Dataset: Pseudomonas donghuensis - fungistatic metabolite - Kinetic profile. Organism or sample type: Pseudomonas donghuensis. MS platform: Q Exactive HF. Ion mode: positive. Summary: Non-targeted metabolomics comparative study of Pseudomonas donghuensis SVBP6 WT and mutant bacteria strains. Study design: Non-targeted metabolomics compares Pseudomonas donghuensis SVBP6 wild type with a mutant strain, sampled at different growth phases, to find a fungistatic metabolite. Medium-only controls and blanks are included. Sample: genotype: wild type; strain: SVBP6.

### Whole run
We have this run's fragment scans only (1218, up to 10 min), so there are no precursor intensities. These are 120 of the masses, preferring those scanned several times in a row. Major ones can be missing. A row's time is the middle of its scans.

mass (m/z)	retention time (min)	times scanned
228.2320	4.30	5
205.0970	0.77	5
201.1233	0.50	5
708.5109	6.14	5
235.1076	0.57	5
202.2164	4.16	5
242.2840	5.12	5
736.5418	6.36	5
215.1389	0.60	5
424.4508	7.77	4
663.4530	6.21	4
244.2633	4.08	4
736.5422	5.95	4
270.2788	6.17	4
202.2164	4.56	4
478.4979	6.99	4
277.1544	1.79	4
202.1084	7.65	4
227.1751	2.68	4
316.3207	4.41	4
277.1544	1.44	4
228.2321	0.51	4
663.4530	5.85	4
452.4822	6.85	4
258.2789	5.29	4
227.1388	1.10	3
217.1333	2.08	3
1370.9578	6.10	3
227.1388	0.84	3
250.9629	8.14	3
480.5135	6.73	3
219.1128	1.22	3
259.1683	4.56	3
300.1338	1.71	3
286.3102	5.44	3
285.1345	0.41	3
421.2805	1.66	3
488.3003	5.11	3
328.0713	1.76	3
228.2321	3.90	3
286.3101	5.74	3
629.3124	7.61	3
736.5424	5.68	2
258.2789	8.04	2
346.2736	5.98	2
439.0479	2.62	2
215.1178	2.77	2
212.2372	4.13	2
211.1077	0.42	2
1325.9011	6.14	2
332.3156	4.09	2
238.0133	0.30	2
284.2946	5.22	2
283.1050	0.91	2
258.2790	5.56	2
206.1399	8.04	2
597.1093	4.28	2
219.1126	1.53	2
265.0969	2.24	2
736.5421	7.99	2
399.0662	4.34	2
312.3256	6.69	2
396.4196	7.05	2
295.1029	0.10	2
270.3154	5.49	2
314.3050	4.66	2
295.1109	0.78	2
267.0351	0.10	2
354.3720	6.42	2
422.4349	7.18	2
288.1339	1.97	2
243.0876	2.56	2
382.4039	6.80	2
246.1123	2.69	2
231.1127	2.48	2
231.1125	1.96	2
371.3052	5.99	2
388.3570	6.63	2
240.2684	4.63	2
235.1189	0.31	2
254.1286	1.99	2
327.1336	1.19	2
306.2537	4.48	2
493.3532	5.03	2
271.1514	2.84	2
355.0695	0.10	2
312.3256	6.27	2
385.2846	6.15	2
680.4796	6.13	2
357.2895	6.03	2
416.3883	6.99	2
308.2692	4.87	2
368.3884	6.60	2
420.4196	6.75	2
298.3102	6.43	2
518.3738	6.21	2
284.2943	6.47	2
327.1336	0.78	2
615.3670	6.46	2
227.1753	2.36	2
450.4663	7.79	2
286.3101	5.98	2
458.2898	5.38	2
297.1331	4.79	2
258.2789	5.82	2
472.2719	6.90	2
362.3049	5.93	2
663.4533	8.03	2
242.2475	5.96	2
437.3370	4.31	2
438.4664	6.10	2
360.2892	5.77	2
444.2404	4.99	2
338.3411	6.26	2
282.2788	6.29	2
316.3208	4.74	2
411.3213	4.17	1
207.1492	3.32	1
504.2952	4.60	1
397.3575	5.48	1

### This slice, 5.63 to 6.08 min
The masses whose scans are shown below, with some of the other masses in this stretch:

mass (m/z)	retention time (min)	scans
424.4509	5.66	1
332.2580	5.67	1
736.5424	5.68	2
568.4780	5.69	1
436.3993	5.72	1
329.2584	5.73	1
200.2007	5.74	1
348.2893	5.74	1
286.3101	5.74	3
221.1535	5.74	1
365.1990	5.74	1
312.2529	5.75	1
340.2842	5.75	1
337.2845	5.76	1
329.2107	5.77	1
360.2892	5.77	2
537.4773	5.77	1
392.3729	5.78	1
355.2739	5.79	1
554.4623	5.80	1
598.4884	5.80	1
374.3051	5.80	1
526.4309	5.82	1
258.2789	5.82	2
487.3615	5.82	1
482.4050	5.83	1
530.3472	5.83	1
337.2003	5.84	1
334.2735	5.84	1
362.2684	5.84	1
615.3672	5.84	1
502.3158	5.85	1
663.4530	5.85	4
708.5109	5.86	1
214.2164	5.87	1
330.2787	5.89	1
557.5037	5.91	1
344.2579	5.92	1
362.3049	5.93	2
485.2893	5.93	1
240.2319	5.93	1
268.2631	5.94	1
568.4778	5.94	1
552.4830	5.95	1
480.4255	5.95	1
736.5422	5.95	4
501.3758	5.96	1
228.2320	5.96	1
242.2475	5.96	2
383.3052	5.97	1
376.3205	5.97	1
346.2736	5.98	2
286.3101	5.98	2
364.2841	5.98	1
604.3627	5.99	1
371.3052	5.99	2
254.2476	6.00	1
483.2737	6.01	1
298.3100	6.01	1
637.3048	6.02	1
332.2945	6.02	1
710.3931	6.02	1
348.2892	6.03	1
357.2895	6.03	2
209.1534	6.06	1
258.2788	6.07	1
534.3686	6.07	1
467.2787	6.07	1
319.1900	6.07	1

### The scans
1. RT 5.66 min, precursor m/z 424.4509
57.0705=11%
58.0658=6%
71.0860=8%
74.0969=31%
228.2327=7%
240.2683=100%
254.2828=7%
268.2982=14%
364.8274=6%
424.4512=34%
Best ion formula, uncertain: C28H58NO+.

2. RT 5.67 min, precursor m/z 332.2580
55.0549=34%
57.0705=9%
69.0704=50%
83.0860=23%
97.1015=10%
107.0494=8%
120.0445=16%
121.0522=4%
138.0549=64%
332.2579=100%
Ion formula C21H34NO2+; adduct and structure open.

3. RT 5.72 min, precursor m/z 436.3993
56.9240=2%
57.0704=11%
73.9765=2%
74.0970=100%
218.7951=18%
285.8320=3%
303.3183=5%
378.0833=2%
Fragments with one fitting formula: 74.0970 C4H12N+, 57.0704 C4H9+.

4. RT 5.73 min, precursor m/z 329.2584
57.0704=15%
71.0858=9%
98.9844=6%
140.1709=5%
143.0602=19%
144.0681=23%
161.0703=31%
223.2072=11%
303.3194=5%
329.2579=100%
Best ion formula, uncertain: C21H33N2O+.

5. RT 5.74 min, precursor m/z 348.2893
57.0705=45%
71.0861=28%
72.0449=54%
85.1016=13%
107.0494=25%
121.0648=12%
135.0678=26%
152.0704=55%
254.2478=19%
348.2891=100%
Ion formula C22H38NO2+; adduct and structure open.

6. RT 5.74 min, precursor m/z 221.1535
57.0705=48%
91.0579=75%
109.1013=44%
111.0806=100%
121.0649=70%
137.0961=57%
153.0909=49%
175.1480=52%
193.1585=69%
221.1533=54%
Ion formula C14H21O2+; adduct and structure open.

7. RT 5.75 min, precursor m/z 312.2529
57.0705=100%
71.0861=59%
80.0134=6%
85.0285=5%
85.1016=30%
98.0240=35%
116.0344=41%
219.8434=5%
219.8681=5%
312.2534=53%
Likely formula C18H33NO3 ([M+H]+, ion C18H34NO3+).

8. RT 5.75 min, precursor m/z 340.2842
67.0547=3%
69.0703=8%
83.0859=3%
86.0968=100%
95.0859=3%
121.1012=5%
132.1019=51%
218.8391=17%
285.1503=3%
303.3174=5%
Likely formula C20H37NO3 ([M+H]+, ion C20H38NO3+).

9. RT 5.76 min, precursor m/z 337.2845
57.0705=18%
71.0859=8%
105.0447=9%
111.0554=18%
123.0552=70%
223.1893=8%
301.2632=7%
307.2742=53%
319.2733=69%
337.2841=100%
Best ion formula, uncertain: C20H37N2O2+.

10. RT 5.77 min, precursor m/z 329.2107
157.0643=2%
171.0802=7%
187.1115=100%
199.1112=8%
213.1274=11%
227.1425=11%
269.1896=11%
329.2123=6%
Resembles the [M+H]+ spectrum of 1,4a-dimethyl-9-oxo-7-propan-2-yl-3,4,10,10a-tetrahydro-2H-phenanthrene-1-carboxylic acid (CC(C)c1ccc2c(c1)C(=O)CC1C(C)(C(=O)O)CCCC21C, m/z 315.1955); the precursor differs by +CH2. Likely C21H28O3, observed as [M+H]+. Likely change: one more CH2 (methylated form or homolog). The link is tentative.

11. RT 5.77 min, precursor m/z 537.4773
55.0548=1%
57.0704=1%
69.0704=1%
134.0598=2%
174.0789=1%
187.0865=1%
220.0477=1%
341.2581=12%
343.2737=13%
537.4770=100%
Best ion formula, uncertain: C36H61N2O+. This ion alone may not settle the call.

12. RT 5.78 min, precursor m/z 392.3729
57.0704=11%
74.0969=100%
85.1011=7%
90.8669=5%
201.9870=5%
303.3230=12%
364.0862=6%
Fragments with one fitting formula: 85.1011 C6H13+, 74.0969 C4H12N+, 57.0704 C4H9+.

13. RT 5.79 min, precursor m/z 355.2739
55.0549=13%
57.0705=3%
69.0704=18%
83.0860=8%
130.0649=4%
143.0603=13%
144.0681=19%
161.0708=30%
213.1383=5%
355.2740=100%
Best ion formula, uncertain: C23H35N2O+.

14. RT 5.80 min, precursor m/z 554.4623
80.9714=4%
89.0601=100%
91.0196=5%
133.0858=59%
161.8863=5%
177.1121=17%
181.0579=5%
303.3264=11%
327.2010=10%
Likely formula C29H60O8 ([M+NH4]+, ion C29H64NO8+).
Possible structures for C29H60O8 [M+NH4]+ (probability):
  CCCCCCCCCCCCCCCOCCOCCOCCOCCOCCOCCOCCO (0.24)
  CCCCCCCCCCCCCC(C)OCCOCCOCCOCCOCCOCCOCCO (in silico) (0.06)
  none of these (0.70)

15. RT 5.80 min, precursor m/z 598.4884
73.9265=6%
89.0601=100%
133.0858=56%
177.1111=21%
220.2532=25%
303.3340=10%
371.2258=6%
Likely formula C31H64O9 ([M+NH4]+, ion C31H68NO9+). Likely class: Organooxygen compounds. This scan alone may not settle the call.
Possible structures for C31H64O9 [M+NH4]+ (probability):
  CCCCCCCCCCCCCCCOCCOCCOCCOCCOCCOCCOCCOCCO (0.43)
  CC(C)CCCC(C)CCCC(C)CCOCCOCCOCCOCCOCCOCCOCCOCCO (0.05)
  CCCCCCCCCCCCCOCC(C)OCC(C)OCCOCCOCCOCCOCCOCCO (0.03)
  none of these (0.49)

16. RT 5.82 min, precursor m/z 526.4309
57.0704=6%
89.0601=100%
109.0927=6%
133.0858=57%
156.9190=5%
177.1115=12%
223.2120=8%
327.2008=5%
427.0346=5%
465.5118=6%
Likely formula C27H56O8 ([M+NH4]+, ion C27H60NO8+).
Possible structures for C27H56O8 [M+NH4]+ (probability):
  CCCCCCCCCCCCCOCCOCCOCCOCCOCCOCCOCCO (0.19)
  CCCCCCCCCCCC(C)OCCOCCOCCOCCOCCOCCOCCO (in silico) (0.10)
  none of these (0.71)

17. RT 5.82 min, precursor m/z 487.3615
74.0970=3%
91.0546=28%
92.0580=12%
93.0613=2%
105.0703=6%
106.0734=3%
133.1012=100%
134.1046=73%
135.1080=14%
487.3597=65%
Likely formula C25H52O7 ([M+Na]+, ion C25H52NaO7+). This ion alone may not settle the call.

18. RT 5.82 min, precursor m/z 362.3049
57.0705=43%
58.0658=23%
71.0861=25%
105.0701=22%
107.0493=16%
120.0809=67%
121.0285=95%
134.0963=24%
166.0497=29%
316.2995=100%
Ion formula C23H40NO2+; adduct and structure open.

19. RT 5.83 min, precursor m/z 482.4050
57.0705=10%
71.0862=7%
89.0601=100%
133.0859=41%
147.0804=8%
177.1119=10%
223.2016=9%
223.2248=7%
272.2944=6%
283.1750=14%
Appears at about the same time as scan 17, and the two masses fit one molecule, C25H52O7, as [M+Na]+ there and [M+NH4]+ here. So this ion is probably C25H56NO7+.
Possible structures for C25H52O7 [M+NH4]+ (probability):
  CCCCCCCCCCCCCOCCOCCOCCOCCOCCOCCO (0.28)
  CCCCCCCCCCCC(C)OCCOCCOCCOCCOCCOCCO (in silico) (0.06)
  none of these (0.66)

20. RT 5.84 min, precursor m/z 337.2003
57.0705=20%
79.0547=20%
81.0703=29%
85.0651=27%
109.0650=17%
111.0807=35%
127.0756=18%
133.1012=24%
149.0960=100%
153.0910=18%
Likely formula C19H28O5 ([M+H]+, ion C19H29O5+).

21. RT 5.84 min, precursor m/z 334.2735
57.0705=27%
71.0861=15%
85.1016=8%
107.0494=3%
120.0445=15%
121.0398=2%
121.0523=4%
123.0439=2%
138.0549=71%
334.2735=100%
Likely formula C21H35NO2 ([M+H]+, ion C21H36NO2+).

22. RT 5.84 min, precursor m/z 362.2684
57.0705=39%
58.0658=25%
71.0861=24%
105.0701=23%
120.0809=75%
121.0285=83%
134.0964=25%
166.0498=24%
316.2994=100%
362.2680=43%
Best ion formula, uncertain: C22H36NO3+. This scan alone may not settle the call.

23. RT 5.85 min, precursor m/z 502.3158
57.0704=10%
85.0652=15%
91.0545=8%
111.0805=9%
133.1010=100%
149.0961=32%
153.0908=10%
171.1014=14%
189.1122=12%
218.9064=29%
[M+NH4]+ of C29H40O6, probably CCCc1ccc(C2OC(C(O)CO)C3OC(c4ccc(CCC)cc4)OC(CCC)C3O2)cc1.
Possible structures for C29H40O6 [M+NH4]+ (probability):
  CCCc1ccc(C2OC(C(O)CO)C3OC(c4ccc(CCC)cc4)OC(CCC)C3O2)cc1 (0.77)
  none of these (0.23)

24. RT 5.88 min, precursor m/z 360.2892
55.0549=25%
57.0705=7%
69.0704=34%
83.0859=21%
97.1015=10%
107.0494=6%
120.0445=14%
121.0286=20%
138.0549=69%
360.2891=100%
Ion formula C23H38NO2+; adduct and structure open.

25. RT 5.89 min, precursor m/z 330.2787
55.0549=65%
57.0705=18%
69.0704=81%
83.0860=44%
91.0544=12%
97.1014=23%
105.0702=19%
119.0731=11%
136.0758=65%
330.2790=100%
Likely formula C22H35NO ([M+H]+, ion C22H36NO+).

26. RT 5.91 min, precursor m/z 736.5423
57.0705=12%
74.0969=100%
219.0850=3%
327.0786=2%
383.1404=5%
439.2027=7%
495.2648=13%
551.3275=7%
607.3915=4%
Ranked ion formulas (unconfirmed): C46H75NO4P+ 0.20. Fragments with one fitting formula: 74.0969 C4H12N+.

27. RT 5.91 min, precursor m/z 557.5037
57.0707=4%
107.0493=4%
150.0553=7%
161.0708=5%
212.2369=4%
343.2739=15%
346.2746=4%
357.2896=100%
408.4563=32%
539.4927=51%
Best ion formula, uncertain: C36H65N2O2+.

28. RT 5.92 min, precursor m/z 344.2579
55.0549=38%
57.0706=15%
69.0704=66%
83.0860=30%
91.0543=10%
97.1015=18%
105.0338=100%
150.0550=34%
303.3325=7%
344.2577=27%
Likely formula C22H33NO2 ([M+H]+, ion C22H34NO2+). Likely class: Benzene and substituted derivatives.

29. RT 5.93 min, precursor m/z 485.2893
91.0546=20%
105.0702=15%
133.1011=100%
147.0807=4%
Elutes with scan 23, and the two masses fit one molecule, C29H40O6, as [M+NH4]+ there and [M+H]+ here. [M+H]+ of C29H40O6, probably CCCc1ccc(C2OC(C(O)CO)C3OC(c4ccc(CCC)cc4)OC(CCC)C3O2)cc1. Likely class: Benzene and substituted derivatives.
Possible structures for C29H40O6 [M+H]+ (probability):
  CCCc1ccc(C2OC(C(O)CO)C3OC(c4ccc(CCC)cc4)OC(CCC)C3O2)cc1 (0.87)
  none of these (0.13)

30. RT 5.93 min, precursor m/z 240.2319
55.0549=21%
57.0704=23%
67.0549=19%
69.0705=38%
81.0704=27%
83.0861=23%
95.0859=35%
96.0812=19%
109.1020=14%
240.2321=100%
Ion formula C15H30NO+; adduct and structure open.

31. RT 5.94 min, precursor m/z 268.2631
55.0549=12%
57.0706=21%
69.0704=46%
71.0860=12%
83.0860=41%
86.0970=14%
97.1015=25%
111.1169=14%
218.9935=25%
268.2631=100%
Likely formula C17H33NO ([M+H]+, ion C17H34NO+).
Possible structures for C17H33NO [M+H]+ (probability):
  N-[(E)-hexadec-2-enyl]formamide, CCCCCCCCCCCCCC=CCNC=O (0.17)
  N-[(E)-pentadec-2-enyl]acetamide, CCCCCCCCCCCCC=CCNC(C)=O (0.05)
  none of these (0.78)

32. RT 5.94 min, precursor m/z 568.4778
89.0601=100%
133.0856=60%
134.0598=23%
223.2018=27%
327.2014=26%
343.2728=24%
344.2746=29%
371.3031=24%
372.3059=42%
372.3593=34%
Best ion formula, uncertain: C30H66NO8+.

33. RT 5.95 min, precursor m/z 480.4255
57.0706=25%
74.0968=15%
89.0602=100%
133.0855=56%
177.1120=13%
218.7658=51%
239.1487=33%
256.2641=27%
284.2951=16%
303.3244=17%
Best ion formula, uncertain: C26H58NO6+.

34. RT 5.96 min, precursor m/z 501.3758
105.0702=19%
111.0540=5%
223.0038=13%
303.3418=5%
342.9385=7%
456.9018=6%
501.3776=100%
Best ion formula, uncertain: C26H54NaO7+. This ion alone may not settle the call.

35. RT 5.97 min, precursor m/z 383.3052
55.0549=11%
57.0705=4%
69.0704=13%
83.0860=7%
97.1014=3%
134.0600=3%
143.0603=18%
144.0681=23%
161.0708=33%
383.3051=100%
Formula C25H38N2O ([M+H]+), rings plus double bonds: 8. No structure assigned.

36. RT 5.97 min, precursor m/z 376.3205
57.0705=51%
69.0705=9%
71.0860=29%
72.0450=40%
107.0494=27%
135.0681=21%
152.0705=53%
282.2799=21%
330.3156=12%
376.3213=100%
Ion formula C24H42NO2+; adduct and structure open.

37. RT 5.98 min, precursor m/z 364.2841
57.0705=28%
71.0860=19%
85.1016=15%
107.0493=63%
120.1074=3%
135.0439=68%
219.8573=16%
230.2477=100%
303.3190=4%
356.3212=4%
Ion formula C22H38NO3+; adduct and structure open.

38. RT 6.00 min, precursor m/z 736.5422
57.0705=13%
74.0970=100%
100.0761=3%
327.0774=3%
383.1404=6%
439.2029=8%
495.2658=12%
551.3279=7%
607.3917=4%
Ranked ion formulas (unconfirmed): C46H75NO4P+ 0.15. Fragments with one fitting formula: 74.0970 C4H12N+.

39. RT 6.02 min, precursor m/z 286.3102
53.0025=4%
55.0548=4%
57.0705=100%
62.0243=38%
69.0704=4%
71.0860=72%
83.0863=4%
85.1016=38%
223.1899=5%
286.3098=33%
Ion formula C18H40NO+; adduct and structure open.

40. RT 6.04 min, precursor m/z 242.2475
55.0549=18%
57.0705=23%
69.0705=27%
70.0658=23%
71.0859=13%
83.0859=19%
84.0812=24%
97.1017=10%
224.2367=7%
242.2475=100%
Likely formula C15H31NO ([M+H]+, ion C15H32NO+).

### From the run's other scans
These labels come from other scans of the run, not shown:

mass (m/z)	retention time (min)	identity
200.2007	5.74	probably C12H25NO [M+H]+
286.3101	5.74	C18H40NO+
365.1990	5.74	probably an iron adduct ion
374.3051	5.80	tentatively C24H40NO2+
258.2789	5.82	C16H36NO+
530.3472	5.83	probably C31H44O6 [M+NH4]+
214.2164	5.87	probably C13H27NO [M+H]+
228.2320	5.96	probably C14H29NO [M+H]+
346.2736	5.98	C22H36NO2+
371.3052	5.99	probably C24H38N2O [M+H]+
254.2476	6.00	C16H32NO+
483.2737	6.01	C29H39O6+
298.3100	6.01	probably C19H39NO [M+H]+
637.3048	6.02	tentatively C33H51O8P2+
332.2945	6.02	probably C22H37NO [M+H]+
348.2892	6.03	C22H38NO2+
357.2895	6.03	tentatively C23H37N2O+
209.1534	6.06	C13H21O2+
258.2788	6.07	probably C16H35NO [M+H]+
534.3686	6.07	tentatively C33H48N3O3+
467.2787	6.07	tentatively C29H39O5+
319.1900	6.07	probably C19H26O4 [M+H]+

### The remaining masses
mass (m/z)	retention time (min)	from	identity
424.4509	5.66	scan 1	tentatively C28H58NO+
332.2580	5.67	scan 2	C21H34NO2+
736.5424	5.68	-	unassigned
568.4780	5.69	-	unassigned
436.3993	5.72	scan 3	unassigned
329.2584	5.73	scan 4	tentatively C21H33N2O+
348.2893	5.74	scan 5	C22H38NO2+
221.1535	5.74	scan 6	C14H21O2+
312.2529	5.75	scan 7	probably C18H33NO3 [M+H]+
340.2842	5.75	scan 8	probably C20H37NO3 [M+H]+
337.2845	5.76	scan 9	tentatively C20H37N2O2+
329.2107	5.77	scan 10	probably C21H28O3 [M+H]+
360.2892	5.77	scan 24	C23H38NO2+
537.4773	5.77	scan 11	tentatively C36H61N2O+
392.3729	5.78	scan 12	unassigned
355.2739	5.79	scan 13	tentatively C23H35N2O+
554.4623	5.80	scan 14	probably C29H60O8 [M+NH4]+
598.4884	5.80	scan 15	probably C31H64O9 [M+NH4]+
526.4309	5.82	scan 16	probably C27H56O8 [M+NH4]+
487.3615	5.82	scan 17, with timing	probably [M+Na]+ of the molecule that gives 482.4050 (C25H52O7)
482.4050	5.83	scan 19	probably C25H52O7 [M+NH4]+
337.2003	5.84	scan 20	probably C19H28O5 [M+H]+
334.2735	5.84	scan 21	probably C21H35NO2 [M+H]+
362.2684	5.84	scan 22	tentatively C22H36NO3+
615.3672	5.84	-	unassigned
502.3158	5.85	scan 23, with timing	probably [M+NH4]+ of the molecule that gives 485.2893 (C29H40O6)
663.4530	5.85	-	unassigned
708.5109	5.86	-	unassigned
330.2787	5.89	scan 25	probably C22H35NO [M+H]+
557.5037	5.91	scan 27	tentatively C36H65N2O2+
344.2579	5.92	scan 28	probably C22H33NO2 [M+H]+
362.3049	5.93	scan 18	C23H40NO2+
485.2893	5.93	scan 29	likely CCCc1ccc(C2OC(C(O)CO)C3OC(c4ccc(CCC)cc4)OC(CCC)C3O2)cc1, C29H40O6 [M+H]+
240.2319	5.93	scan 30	C15H30NO+
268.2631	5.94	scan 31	probably C17H33NO [M+H]+
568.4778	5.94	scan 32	tentatively C30H66NO8+
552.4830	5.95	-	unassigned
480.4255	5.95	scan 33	tentatively C26H58NO6+
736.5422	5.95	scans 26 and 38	unassigned
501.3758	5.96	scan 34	tentatively C26H54NaO7+
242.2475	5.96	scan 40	probably C15H31NO [M+H]+
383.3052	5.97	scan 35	probably C25H38N2O [M+H]+
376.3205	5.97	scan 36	C24H42NO2+
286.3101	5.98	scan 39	C18H40NO+
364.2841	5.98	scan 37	C22H38NO3+
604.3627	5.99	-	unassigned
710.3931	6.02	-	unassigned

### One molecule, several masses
- At 5.83 min, 2 masses probably come from one molecule, C25H52O7: 482.4050 [M+NH4]+ and 487.3615 [M+Na]+.
- At 5.93 min, 2 masses probably come from one molecule, likely CCCc1ccc(C2OC(C(O)CO)C3OC(c4ccc(CCC)cc4)OC(CCC)C3O2)cc1 (C29H40O6): 485.2893 [M+H]+ and 502.3158 [M+NH4]+.